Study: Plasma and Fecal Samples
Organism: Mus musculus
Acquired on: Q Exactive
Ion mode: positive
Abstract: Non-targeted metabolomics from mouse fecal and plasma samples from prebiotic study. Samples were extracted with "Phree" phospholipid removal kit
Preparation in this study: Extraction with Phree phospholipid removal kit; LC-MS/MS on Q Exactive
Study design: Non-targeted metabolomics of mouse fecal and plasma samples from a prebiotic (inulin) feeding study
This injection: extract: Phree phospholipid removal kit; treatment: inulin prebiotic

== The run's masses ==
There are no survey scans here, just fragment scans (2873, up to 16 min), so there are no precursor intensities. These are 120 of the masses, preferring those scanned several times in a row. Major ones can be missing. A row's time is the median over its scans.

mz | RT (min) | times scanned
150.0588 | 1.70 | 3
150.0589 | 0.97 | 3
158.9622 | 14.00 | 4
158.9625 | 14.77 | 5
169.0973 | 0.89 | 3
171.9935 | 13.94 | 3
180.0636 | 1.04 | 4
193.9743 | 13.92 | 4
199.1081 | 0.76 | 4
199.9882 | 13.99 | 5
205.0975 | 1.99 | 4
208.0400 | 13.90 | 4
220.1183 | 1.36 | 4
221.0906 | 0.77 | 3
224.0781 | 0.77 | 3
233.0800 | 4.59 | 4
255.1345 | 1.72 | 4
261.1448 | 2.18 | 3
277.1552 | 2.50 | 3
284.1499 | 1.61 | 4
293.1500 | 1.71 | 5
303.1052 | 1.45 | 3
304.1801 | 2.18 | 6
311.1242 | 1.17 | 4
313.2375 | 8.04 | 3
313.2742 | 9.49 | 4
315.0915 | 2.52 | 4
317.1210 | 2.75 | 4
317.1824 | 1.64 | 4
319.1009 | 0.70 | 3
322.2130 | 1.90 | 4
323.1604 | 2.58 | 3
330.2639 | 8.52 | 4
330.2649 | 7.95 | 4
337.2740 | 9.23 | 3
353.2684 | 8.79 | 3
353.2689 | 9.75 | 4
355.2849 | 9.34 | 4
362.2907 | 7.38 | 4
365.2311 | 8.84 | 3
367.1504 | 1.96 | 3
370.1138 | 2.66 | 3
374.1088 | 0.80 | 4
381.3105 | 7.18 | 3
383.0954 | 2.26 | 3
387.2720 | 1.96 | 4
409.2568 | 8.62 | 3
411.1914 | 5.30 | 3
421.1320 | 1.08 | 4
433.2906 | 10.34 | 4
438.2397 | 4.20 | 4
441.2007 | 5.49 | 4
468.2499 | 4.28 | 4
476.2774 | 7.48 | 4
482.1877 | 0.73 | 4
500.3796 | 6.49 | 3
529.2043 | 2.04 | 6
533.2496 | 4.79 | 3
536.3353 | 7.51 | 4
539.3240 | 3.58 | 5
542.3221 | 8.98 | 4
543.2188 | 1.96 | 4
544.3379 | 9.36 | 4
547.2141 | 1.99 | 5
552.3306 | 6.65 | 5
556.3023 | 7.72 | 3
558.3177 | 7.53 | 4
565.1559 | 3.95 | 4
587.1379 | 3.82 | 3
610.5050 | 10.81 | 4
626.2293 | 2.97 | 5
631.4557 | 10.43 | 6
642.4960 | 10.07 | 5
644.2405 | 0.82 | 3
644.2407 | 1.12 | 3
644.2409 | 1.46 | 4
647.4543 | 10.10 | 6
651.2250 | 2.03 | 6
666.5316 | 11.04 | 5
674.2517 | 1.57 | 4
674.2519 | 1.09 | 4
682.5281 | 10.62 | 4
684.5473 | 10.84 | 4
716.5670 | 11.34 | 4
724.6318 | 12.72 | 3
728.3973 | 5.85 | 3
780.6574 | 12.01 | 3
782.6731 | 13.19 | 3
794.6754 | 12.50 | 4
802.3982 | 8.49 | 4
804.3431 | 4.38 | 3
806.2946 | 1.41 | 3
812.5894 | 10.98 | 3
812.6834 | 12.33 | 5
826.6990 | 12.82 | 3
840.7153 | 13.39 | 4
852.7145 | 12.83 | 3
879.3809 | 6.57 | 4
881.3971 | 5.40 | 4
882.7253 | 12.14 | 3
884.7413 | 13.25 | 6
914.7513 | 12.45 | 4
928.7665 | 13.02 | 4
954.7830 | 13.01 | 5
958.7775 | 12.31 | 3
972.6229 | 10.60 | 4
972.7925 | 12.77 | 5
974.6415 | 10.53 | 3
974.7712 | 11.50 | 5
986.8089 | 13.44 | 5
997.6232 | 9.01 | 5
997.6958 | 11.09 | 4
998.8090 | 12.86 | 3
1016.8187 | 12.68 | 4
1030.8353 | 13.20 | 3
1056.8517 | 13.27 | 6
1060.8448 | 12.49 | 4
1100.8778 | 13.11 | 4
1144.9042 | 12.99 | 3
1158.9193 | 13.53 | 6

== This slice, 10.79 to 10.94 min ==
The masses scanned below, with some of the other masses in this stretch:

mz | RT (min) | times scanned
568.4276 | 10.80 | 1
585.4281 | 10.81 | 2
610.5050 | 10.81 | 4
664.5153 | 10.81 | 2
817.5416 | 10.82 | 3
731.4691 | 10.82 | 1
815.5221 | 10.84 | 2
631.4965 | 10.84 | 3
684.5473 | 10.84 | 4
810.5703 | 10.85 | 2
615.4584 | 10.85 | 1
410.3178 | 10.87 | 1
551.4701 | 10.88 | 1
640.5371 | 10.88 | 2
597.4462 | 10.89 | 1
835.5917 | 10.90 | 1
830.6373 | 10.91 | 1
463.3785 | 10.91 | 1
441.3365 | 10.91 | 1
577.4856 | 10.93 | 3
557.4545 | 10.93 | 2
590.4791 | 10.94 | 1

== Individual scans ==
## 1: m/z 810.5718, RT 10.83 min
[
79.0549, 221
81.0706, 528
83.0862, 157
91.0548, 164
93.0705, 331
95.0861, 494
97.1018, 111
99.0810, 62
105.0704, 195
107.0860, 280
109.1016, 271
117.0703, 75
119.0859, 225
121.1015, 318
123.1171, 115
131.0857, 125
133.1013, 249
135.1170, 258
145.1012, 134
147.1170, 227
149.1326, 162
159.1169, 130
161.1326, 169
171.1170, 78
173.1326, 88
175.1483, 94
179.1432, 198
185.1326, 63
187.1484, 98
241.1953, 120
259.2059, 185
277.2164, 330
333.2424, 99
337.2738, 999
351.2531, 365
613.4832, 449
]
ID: Fragments with one fitting formula: 173.1326 C13H17+, 171.1170 C13H15+, 161.1326 C12H17+, 159.1169 C12H15+, 149.1326 C11H17+, 147.1170 C11H15+, 145.1012 C11H13+, 135.1170 C10H15+, 133.1013 C10H13+, 131.0857 C10H11+, 123.1171 C9H15+, 121.1015 C9H13+, 119.0859 C9H11+, 117.0703 C9H9+, 109.1016 C8H13+, 107.0860 C8H11+, 105.0704 C8H9+, 99.0810 C6H11O+, 97.1018 C7H13+, 95.0861 C7H11+, 93.0705 C7H9+, 91.0548 C7H7+, 83.0862 C6H11+, 81.0706 C6H9+, 79.0549 C6H7+. No formula scored well. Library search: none.

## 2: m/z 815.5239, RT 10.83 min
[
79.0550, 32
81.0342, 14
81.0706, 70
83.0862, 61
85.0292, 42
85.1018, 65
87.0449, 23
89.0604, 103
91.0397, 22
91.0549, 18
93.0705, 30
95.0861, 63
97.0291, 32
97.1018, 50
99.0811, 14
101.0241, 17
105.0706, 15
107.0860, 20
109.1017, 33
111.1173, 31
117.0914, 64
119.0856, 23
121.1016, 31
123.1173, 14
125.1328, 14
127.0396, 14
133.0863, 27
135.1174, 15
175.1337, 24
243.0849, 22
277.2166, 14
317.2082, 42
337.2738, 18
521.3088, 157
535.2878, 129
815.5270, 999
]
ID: Fragments with one fitting formula: 135.1174 C10H15+, 133.0863 C6H13O3+, 127.0396 C6H7O3+, 125.1328 C9H17+, 123.1173 C9H15+, 121.1016 C9H13+, 119.0856 C9H11+, 117.0914 C6H13O2+, 111.1173 C8H15+, 109.1017 C8H13+, 107.0860 C8H11+, 105.0706 C8H9+, 101.0241 C4H5O3+, 99.0811 C6H11O+, 97.1018 C7H13+, 97.0291 C5H5O2+, 95.0861 C7H11+, 93.0705 C7H9+, 91.0549 C7H7+, 91.0397 C3H7O3+, 89.0604 C4H9O2+, 87.0449 C4H7O2+, 85.1018 C6H13+, 85.0292 C4H5O2+, 83.0862 C6H11+, 81.0706 C6H9+, 81.0342 C5H5O+, 79.0550 C6H7+. No formula scored well. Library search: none.

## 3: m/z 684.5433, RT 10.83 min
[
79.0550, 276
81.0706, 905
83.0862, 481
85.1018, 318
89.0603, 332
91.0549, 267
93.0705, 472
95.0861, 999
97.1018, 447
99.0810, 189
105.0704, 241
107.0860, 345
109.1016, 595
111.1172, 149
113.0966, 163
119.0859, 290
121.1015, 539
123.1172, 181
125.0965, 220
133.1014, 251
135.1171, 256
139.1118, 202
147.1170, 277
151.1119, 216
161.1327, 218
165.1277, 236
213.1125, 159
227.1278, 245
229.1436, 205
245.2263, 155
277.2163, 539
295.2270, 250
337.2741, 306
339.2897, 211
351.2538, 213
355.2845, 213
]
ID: Tentative formulas, best first: C39H74NO8+ 0.52. If C39H74NO8+: fragments: 355.2845 C21H39O4+, 351.2538 C21H35O4+, 339.2897 C21H39O3+, 337.2741 C21H37O3+, 295.2270 C18H31O3+, 277.2163 C18H29O2+, 245.2263 C18H29+, 229.1436 C12H21O4+, 227.1278 C12H19O4+, 213.1125 C11H17O4+, 165.1277 C11H17O+, 161.1327 C12H17+, 151.1119 C10H15O+, 147.1170 C11H15+, 139.1118 C9H15O+, 135.1171 C10H15+, 133.1014 C10H13+, 125.0965 C8H13O+, 123.1172 C9H15+, 121.1015 C9H13+, 119.0859 C9H11+, 113.0966 C7H13O+, 111.1172 C8H15+, 109.1016 C8H13+, 107.0860 C8H11+, 105.0704 C8H9+, 99.0810 C6H11O+, 97.1018 C7H13+, 95.0861 C7H11+, 93.0705 C7H9+, 91.0549 C7H7+, 85.1018 C6H13+, 83.0862 C6H11+, 81.0706 C6H9+, 79.0550 C6H7+. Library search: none.

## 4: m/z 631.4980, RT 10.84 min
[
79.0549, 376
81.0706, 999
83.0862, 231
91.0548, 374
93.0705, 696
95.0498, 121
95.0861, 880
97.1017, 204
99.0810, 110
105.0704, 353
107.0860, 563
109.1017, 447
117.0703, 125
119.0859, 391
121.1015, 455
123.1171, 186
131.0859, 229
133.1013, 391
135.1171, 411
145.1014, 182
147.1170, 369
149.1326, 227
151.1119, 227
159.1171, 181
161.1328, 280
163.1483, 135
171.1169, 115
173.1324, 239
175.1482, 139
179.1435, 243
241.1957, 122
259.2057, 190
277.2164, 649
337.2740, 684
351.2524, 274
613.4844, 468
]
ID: C39H67O6+; most likely C39H66O6 as [M+H]+. No structure assigned. Confidence 0.77.
Peak formulas, by exact mass: 613.4844: C39H65O5+ (loss of H2O); 351.2524: C21H35O4+; 337.2740: C21H37O3+; 277.2164: C18H29O2+; 259.2057: C18H27O+; 241.1957: C18H25+; 179.1435: C12H19O+; 175.1482: C13H19+; 173.1324: C13H17+; 171.1169: C13H15+; 163.1483: C12H19+; 161.1328: C12H17+; 159.1171: C12H15+; 151.1119: C10H15O+; 149.1326: C11H17+; 147.1170: C11H15+; 145.1014: C11H13+; 135.1171: C10H15+; 133.1013: C10H13+; 131.0859: C10H11+; 123.1171: C9H15+; 121.1015: C9H13+; 119.0859: C9H11+; 117.0703: C9H9+; 109.1017: C8H13+; 107.0860: C8H11+; 105.0704: C8H9+; 99.0810: C6H11O+; 97.1017: C7H13+; 95.0861: C7H11+; 95.0498: C6H7O+; 93.0705: C7H9+; 91.0548: C7H7+; 83.0862: C6H11+; 81.0706: C6H9+; 79.0549: C6H7+

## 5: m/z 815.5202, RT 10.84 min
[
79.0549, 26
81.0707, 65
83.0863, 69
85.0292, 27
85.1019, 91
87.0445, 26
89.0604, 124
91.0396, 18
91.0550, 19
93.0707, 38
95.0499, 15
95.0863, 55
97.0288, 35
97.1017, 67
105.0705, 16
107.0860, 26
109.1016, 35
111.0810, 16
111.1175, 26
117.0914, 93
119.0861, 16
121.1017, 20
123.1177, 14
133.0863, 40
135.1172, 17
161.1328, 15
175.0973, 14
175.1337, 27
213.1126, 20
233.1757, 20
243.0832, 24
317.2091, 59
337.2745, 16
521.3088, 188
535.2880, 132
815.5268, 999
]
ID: Fragments with one fitting formula: 161.1328 C12H17+, 135.1172 C10H15+, 133.0863 C6H13O3+, 123.1177 C9H15+, 121.1017 C9H13+, 119.0861 C9H11+, 117.0914 C6H13O2+, 111.1175 C8H15+, 111.0810 C7H11O+, 109.1016 C8H13+, 107.0860 C8H11+, 105.0705 C8H9+, 97.1017 C7H13+, 97.0288 C5H5O2+, 95.0863 C7H11+, 95.0499 C6H7O+, 93.0707 C7H9+, 91.0550 C7H7+, 91.0396 C3H7O3+, 89.0604 C4H9O2+, 87.0445 C4H7O2+, 85.1019 C6H13+, 85.0292 C4H5O2+, 83.0863 C6H11+, 81.0707 C6H9+, 79.0549 C6H7+. No formula scored well. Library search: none.

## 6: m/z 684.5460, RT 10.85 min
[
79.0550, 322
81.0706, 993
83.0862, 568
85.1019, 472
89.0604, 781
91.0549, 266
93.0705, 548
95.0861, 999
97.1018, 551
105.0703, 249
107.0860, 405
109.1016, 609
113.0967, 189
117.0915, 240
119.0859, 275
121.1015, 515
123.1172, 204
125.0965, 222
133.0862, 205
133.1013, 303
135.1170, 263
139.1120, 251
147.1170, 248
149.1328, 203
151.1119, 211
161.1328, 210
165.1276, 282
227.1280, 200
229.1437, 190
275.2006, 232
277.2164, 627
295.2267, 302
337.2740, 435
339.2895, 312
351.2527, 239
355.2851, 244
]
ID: Fragments with one fitting formula: 161.1328 C12H17+, 149.1328 C11H17+, 147.1170 C11H15+, 135.1170 C10H15+, 133.1013 C10H13+, 133.0862 C6H13O3+, 125.0965 C8H13O+, 123.1172 C9H15+, 121.1015 C9H13+, 119.0859 C9H11+, 117.0915 C6H13O2+, 113.0967 C7H13O+, 109.1016 C8H13+, 107.0860 C8H11+, 105.0703 C8H9+, 97.1018 C7H13+, 95.0861 C7H11+, 93.0705 C7H9+, 91.0549 C7H7+, 89.0604 C4H9O2+, 85.1019 C6H13+, 83.0862 C6H11+, 81.0706 C6H9+, 79.0550 C6H7+. No formula scored well. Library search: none.

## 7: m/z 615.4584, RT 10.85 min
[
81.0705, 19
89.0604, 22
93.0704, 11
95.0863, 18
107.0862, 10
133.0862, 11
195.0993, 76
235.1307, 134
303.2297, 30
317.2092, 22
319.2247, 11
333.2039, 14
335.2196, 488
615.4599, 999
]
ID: C36H64NaO6+; most likely C36H64O6 as [M+Na]+. No structure assigned. Confidence 0.93. Class: Fatty Acyls.
Peak formulas, by exact mass: 615.4599: C36H64NaO6+ (precursor); 335.2196: C18H32NaO4+; 317.2092: C18H30NaO3+; 303.2297: C18H32NaO2+; 235.1307: C12H20NaO3+; 195.0993: C9H16NaO3+

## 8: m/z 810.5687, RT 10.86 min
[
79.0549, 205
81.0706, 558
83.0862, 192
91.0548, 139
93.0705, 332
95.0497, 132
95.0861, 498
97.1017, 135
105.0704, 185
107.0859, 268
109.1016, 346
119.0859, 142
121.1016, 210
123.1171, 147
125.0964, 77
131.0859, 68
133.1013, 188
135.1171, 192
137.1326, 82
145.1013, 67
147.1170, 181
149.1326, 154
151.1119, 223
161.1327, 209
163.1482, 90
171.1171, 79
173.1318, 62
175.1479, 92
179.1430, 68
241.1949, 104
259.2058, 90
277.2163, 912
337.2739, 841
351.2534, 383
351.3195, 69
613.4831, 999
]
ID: Fragments with one fitting formula: 171.1171 C13H15+, 163.1482 C12H19+, 161.1327 C12H17+, 149.1326 C11H17+, 147.1170 C11H15+, 145.1013 C11H13+, 137.1326 C10H17+, 135.1171 C10H15+, 133.1013 C10H13+, 131.0859 C10H11+, 125.0964 C8H13O+, 123.1171 C9H15+, 121.1016 C9H13+, 119.0859 C9H11+, 109.1016 C8H13+, 107.0859 C8H11+, 105.0704 C8H9+, 97.1017 C7H13+, 95.0861 C7H11+, 95.0497 C6H7O+, 93.0705 C7H9+, 91.0548 C7H7+, 83.0862 C6H11+, 81.0706 C6H9+, 79.0549 C6H7+. No formula scored well. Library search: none.

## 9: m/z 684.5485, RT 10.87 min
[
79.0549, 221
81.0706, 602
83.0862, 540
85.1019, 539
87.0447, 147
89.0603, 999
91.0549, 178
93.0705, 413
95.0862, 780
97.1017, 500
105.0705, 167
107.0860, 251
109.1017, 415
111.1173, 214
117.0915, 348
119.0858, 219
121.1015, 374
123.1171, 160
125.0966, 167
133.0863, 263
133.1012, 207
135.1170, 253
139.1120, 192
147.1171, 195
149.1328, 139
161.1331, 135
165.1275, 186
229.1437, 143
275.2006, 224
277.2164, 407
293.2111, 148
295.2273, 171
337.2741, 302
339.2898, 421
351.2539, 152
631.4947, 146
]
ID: Fragments with one fitting formula: 161.1331 C12H17+, 149.1328 C11H17+, 147.1171 C11H15+, 135.1170 C10H15+, 133.1012 C10H13+, 133.0863 C6H13O3+, 125.0966 C8H13O+, 123.1171 C9H15+, 121.1015 C9H13+, 119.0858 C9H11+, 117.0915 C6H13O2+, 111.1173 C8H15+, 109.1017 C8H13+, 107.0860 C8H11+, 105.0705 C8H9+, 97.1017 C7H13+, 95.0862 C7H11+, 93.0705 C7H9+, 91.0549 C7H7+, 89.0603 C4H9O2+, 87.0447 C4H7O2+, 85.1019 C6H13+, 83.0862 C6H11+, 81.0706 C6H9+, 79.0549 C6H7+. No formula scored well. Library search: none.

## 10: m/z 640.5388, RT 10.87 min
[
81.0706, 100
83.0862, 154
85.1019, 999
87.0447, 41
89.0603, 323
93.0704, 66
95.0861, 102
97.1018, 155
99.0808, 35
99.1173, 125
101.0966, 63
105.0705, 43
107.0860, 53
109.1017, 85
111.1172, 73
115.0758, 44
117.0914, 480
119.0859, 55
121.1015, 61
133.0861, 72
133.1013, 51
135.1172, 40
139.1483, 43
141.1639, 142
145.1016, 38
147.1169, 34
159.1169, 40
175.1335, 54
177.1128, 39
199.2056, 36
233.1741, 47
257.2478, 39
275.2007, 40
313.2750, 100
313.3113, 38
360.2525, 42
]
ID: C34H74NO9+; most likely C34H70O9 as [M+NH4]+. No structure assigned. Confidence 0.81. Class: Organooxygen compounds.
Chance of each structure for C34H70O9 [M+NH4]+: CCCCCCCCCCOCC(C)OCC(C)OCC(C)OCC(C)OCC(C)OCC(C)OCC(C)OCC(C)O (in silico), p=15%; CCCCCCCCCCCCOCC(C)OCC(C)OCC(C)OCC(C)OCC(C)OCC(C)OCCOCCO, p=4%; not listed, p=81%
Peak formulas, by exact mass: 313.2750: C19H37O3+; 275.2007: C18H27O2+; 233.1741: C12H25O4+; 175.1335: C9H19O3+; 159.1169: C12H15+; 141.1639: C10H21+; 139.1483: C10H19+; 135.1172: C10H15+; 133.1013: C10H13+; 121.1015: C9H13+; 119.0859: C9H11+; 117.0914: C6H13O2+; 115.0758: C6H11O2+; 111.1172: C8H15+; 109.1017: C8H13+; 107.0860: C8H11+; 105.0705: C8H9+; 101.0966: C6H13O+; 99.1173: C7H15+; 97.1018: C7H13+; 95.0861: C7H11+; 93.0704: C7H9+; 87.0447: C4H7O2+; 85.1019: C6H13+; 83.0862: C6H11+; 81.0706: C6H9+

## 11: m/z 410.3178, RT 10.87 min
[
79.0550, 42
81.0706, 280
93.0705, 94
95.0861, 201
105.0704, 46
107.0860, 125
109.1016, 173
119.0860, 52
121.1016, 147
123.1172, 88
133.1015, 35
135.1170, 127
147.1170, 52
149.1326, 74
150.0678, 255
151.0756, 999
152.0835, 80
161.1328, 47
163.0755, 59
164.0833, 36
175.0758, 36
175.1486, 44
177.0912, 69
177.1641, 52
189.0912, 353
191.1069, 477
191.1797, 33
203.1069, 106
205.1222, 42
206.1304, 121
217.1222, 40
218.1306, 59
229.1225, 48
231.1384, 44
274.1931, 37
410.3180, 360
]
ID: The ion is best explained as C28H42O2+.
Peak formulas, by exact mass: 410.3180: C28H42O2+ (precursor); 231.1384: C15H19O2+ (loss of C13H23); 229.1225: C15H17O2+ (loss of C13H25); 217.1222: C14H17O2+ (loss of C14H25); 206.1304: C13H18O2+•; 205.1222: C13H17O2+; 203.1069: C13H15O2+; 191.1069: C12H15O2+; 189.0912: C12H13O2+; 177.1641: C13H21+; 177.0912: C11H13O2+; 175.1486: C13H19+; 163.0755: C10H11O2+; 161.1328: C12H17+; 151.0756: C9H11O2+; 150.0678: C9H10O2+•; 149.1326: C11H17+; 147.1170: C11H15+; 135.1170: C10H15+; 123.1172: C9H15+; 121.1016: C9H13+; 119.0860: C9H11+; 109.1016: C8H13+; 107.0860: C8H11+; 105.0704: C8H9+; 95.0861: C7H11+; 93.0705: C7H9+; 81.0706: C6H9+; 79.0550: C6H7+

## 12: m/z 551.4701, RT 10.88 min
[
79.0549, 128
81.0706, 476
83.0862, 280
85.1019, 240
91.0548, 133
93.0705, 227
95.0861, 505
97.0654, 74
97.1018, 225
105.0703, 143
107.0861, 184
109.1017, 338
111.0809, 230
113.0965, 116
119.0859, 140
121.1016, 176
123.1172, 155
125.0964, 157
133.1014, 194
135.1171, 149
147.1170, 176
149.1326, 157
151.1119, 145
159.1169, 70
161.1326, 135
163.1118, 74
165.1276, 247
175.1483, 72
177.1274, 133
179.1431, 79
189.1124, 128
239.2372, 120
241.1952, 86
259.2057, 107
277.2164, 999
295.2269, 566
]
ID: Best ion formula, uncertain: C34H63O5+. Confidence 0.71.
Peak formulas, by exact mass: 295.2269: C18H31O3+; 277.2164: C18H29O2+; 259.2057: C18H27O+; 241.1952: C18H25+; 239.2372: C16H31O+; 189.1124: C9H17O4+; 179.1431: C12H19O+; 177.1274: C12H17O+; 175.1483: C13H19+; 165.1276: C11H17O+; 163.1118: C11H15O+; 161.1326: C12H17+; 159.1169: C12H15+; 151.1119: C10H15O+; 149.1326: C11H17+; 147.1170: C11H15+; 135.1171: C10H15+; 133.1014: C10H13+; 125.0964: C8H13O+; 123.1172: C9H15+; 121.1016: C9H13+; 119.0859: C9H11+; 113.0965: C7H13O+; 111.0809: C7H11O+; 109.1017: C8H13+; 107.0861: C8H11+; 105.0703: C8H9+; 97.1018: C7H13+; 97.0654: C6H9O+; 95.0861: C7H11+; 93.0705: C7H9+; 91.0548: C7H7+; 85.1019: C6H13+; 83.0862: C6H11+; 81.0706: C6H9+; 79.0549: C6H7+

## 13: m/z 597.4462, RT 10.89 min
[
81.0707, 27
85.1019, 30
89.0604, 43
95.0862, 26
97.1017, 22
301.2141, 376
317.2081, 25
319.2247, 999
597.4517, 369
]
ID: Tentative formulas, best first: C33H61N2O7+ 0.26. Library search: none.

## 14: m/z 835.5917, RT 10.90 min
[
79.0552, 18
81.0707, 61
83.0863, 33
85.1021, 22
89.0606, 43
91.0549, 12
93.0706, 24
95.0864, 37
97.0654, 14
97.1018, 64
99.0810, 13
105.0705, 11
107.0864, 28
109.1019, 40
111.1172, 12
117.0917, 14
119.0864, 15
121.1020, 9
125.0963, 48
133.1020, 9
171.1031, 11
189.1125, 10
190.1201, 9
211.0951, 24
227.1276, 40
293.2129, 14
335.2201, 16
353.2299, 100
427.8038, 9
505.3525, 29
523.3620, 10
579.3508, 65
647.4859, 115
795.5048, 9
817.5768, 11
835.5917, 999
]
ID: C46H84NaO11+; most likely C46H84O11 as [M+Na]+. No structure assigned. This ion alone may not settle the call. Confidence 0.75.
Peak formulas, by exact mass: 835.5917: C46H84NaO11+ (precursor); 647.4859: C37H68NaO7+ (loss of C9H16O4); 579.3508: C30H52NaO9+; 353.2299: C18H34NaO5+; 335.2201: C18H32NaO4+; 293.2129: C18H29O3+; 227.1276: C12H19O4+; 211.0951: C9H16NaO4+; 189.1125: C9H17O4+; 133.1020: C10H13+; 125.0963: C8H13O+; 121.1020: C9H13+; 119.0864: C9H11+; 117.0917: C6H13O2+; 111.1172: C8H15+; 109.1019: C8H13+; 107.0864: C8H11+; 105.0705: C8H9+; 99.0810: C6H11O+; 97.1018: C7H13+; 97.0654: C6H9O+; 95.0864: C7H11+; 93.0706: C7H9+; 91.0549: C7H7+; 85.1021: C6H13+; 83.0863: C6H11+; 81.0707: C6H9+; 79.0552: C6H7+

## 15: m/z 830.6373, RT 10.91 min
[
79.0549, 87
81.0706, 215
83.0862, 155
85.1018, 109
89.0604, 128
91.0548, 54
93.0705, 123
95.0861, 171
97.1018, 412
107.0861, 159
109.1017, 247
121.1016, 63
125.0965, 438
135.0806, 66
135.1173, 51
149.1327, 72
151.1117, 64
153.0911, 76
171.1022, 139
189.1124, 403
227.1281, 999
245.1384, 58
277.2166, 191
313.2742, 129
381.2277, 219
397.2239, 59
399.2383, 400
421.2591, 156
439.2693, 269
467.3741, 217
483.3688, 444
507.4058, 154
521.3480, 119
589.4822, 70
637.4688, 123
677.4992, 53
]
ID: Appears at about the same time as scan 14, and together they fit one molecule, C46H84O11, as [M+Na]+ there and [M+NH4]+ here. The ion is then C46H88NO11+.
Peak formulas, by exact mass: 507.4058: C31H55O5+; 483.3688: C28H51O6+; 467.3741: C28H51O5+; 439.2693: C24H39O7+; 421.2591: C24H37O6+; 399.2383: C21H35O7+; 397.2239: C21H33O7+; 381.2277: C21H33O6+; 313.2742: C19H37O3+; 277.2166: C18H29O2+; 245.1384: C12H21O5+; 227.1281: C12H19O4+; 189.1124: C9H17O4+; 171.1022: C9H15O3+; 153.0911: C9H13O2+; 151.1117: C10H15O+; 149.1327: C11H17+; 135.1173: C10H15+; 135.0806: C9H11O+; 125.0965: C8H13O+; 121.1016: C9H13+; 109.1017: C8H13+; 107.0861: C8H11+; 97.1018: C7H13+; 95.0861: C7H11+; 93.0705: C7H9+; 91.0548: C7H7+; 85.1018: C6H13+; 83.0862: C6H11+; 81.0706: C6H9+; 79.0549: C6H7+

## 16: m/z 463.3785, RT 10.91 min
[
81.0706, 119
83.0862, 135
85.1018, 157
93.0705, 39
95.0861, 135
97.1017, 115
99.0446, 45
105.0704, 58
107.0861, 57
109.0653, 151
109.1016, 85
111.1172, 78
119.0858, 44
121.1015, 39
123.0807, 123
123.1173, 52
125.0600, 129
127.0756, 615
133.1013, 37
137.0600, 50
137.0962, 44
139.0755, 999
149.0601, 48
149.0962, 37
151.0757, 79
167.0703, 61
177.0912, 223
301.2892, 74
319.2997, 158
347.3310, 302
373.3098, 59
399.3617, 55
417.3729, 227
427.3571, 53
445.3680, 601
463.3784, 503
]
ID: The ion is C29H51O4+. Confidence 0.99.
Peak formulas, by exact mass: 463.3784: C29H51O4+ (precursor); 445.3680: C29H49O3+ (loss of H2O); 427.3571: C29H47O2+ (loss of 2 H2O); 417.3729: C28H49O2+ (loss of CH2O2); 399.3617: C28H47O+ (loss of CH2O2 + H2O); 373.3098: C25H41O2+ (loss of C4H10O2); 347.3310: C24H43O+ (loss of C5H8O3); 319.2997: C22H39O+ (loss of C7H12O3); 301.2892: C22H37+ (loss of C7H14O4); 177.0912: C11H13O2+; 167.0703: C9H11O3+; 151.0757: C9H11O2+; 149.0601: C9H9O2+; 139.0755: C8H11O2+; 137.0962: C9H13O+; 137.0600: C8H9O2+; 127.0756: C7H11O2+; 125.0600: C7H9O2+; 123.1173: C9H15+; 123.0807: C8H11O+; 119.0858: C9H11+; 111.1172: C8H15+; 109.1016: C8H13+; 109.0653: C7H9O+; 107.0861: C8H11+; 105.0704: C8H9+; 99.0446: C5H7O2+; 97.1017: C7H13+; 95.0861: C7H11+; 85.1018: C6H13+; 83.0862: C6H11+; 81.0706: C6H9+

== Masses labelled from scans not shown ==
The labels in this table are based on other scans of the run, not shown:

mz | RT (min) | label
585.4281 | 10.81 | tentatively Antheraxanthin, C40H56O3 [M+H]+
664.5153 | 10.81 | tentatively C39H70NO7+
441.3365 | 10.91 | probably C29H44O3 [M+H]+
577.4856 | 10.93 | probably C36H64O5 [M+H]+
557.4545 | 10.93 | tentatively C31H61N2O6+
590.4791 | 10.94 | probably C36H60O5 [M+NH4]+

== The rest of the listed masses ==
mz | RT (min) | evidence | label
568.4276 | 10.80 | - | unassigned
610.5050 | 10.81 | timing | probably [M+NH4]+ of the molecule that gives 615.4584 (C36H64O6)
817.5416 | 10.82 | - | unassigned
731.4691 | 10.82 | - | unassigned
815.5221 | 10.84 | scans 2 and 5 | unassigned
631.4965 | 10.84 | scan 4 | probably C39H66O6 [M+H]+
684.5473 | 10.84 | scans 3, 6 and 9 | unassigned
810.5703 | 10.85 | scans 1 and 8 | unassigned
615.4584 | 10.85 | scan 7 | probably C36H64O6 [M+Na]+
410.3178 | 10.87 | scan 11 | C28H42O2+
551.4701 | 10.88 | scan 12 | tentatively C34H63O5+
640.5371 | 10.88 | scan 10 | probably C34H70O9 [M+NH4]+
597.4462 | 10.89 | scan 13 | unassigned
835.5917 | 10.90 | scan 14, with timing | probably [M+Na]+ of the molecule that gives 830.6373 (C46H84O11)
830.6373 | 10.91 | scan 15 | probably C46H84O11 [M+NH4]+
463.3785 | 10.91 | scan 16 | C29H51O4+

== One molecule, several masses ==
- At 10.85 min, 2 masses probably come from one molecule, C36H64O6: 615.4584 [M+Na]+ and 610.5050 [M+NH4]+.
- At 10.91 min, 2 masses probably come from one molecule, C46H84O11: 830.6373 [M+NH4]+ and 835.5917 [M+Na]+.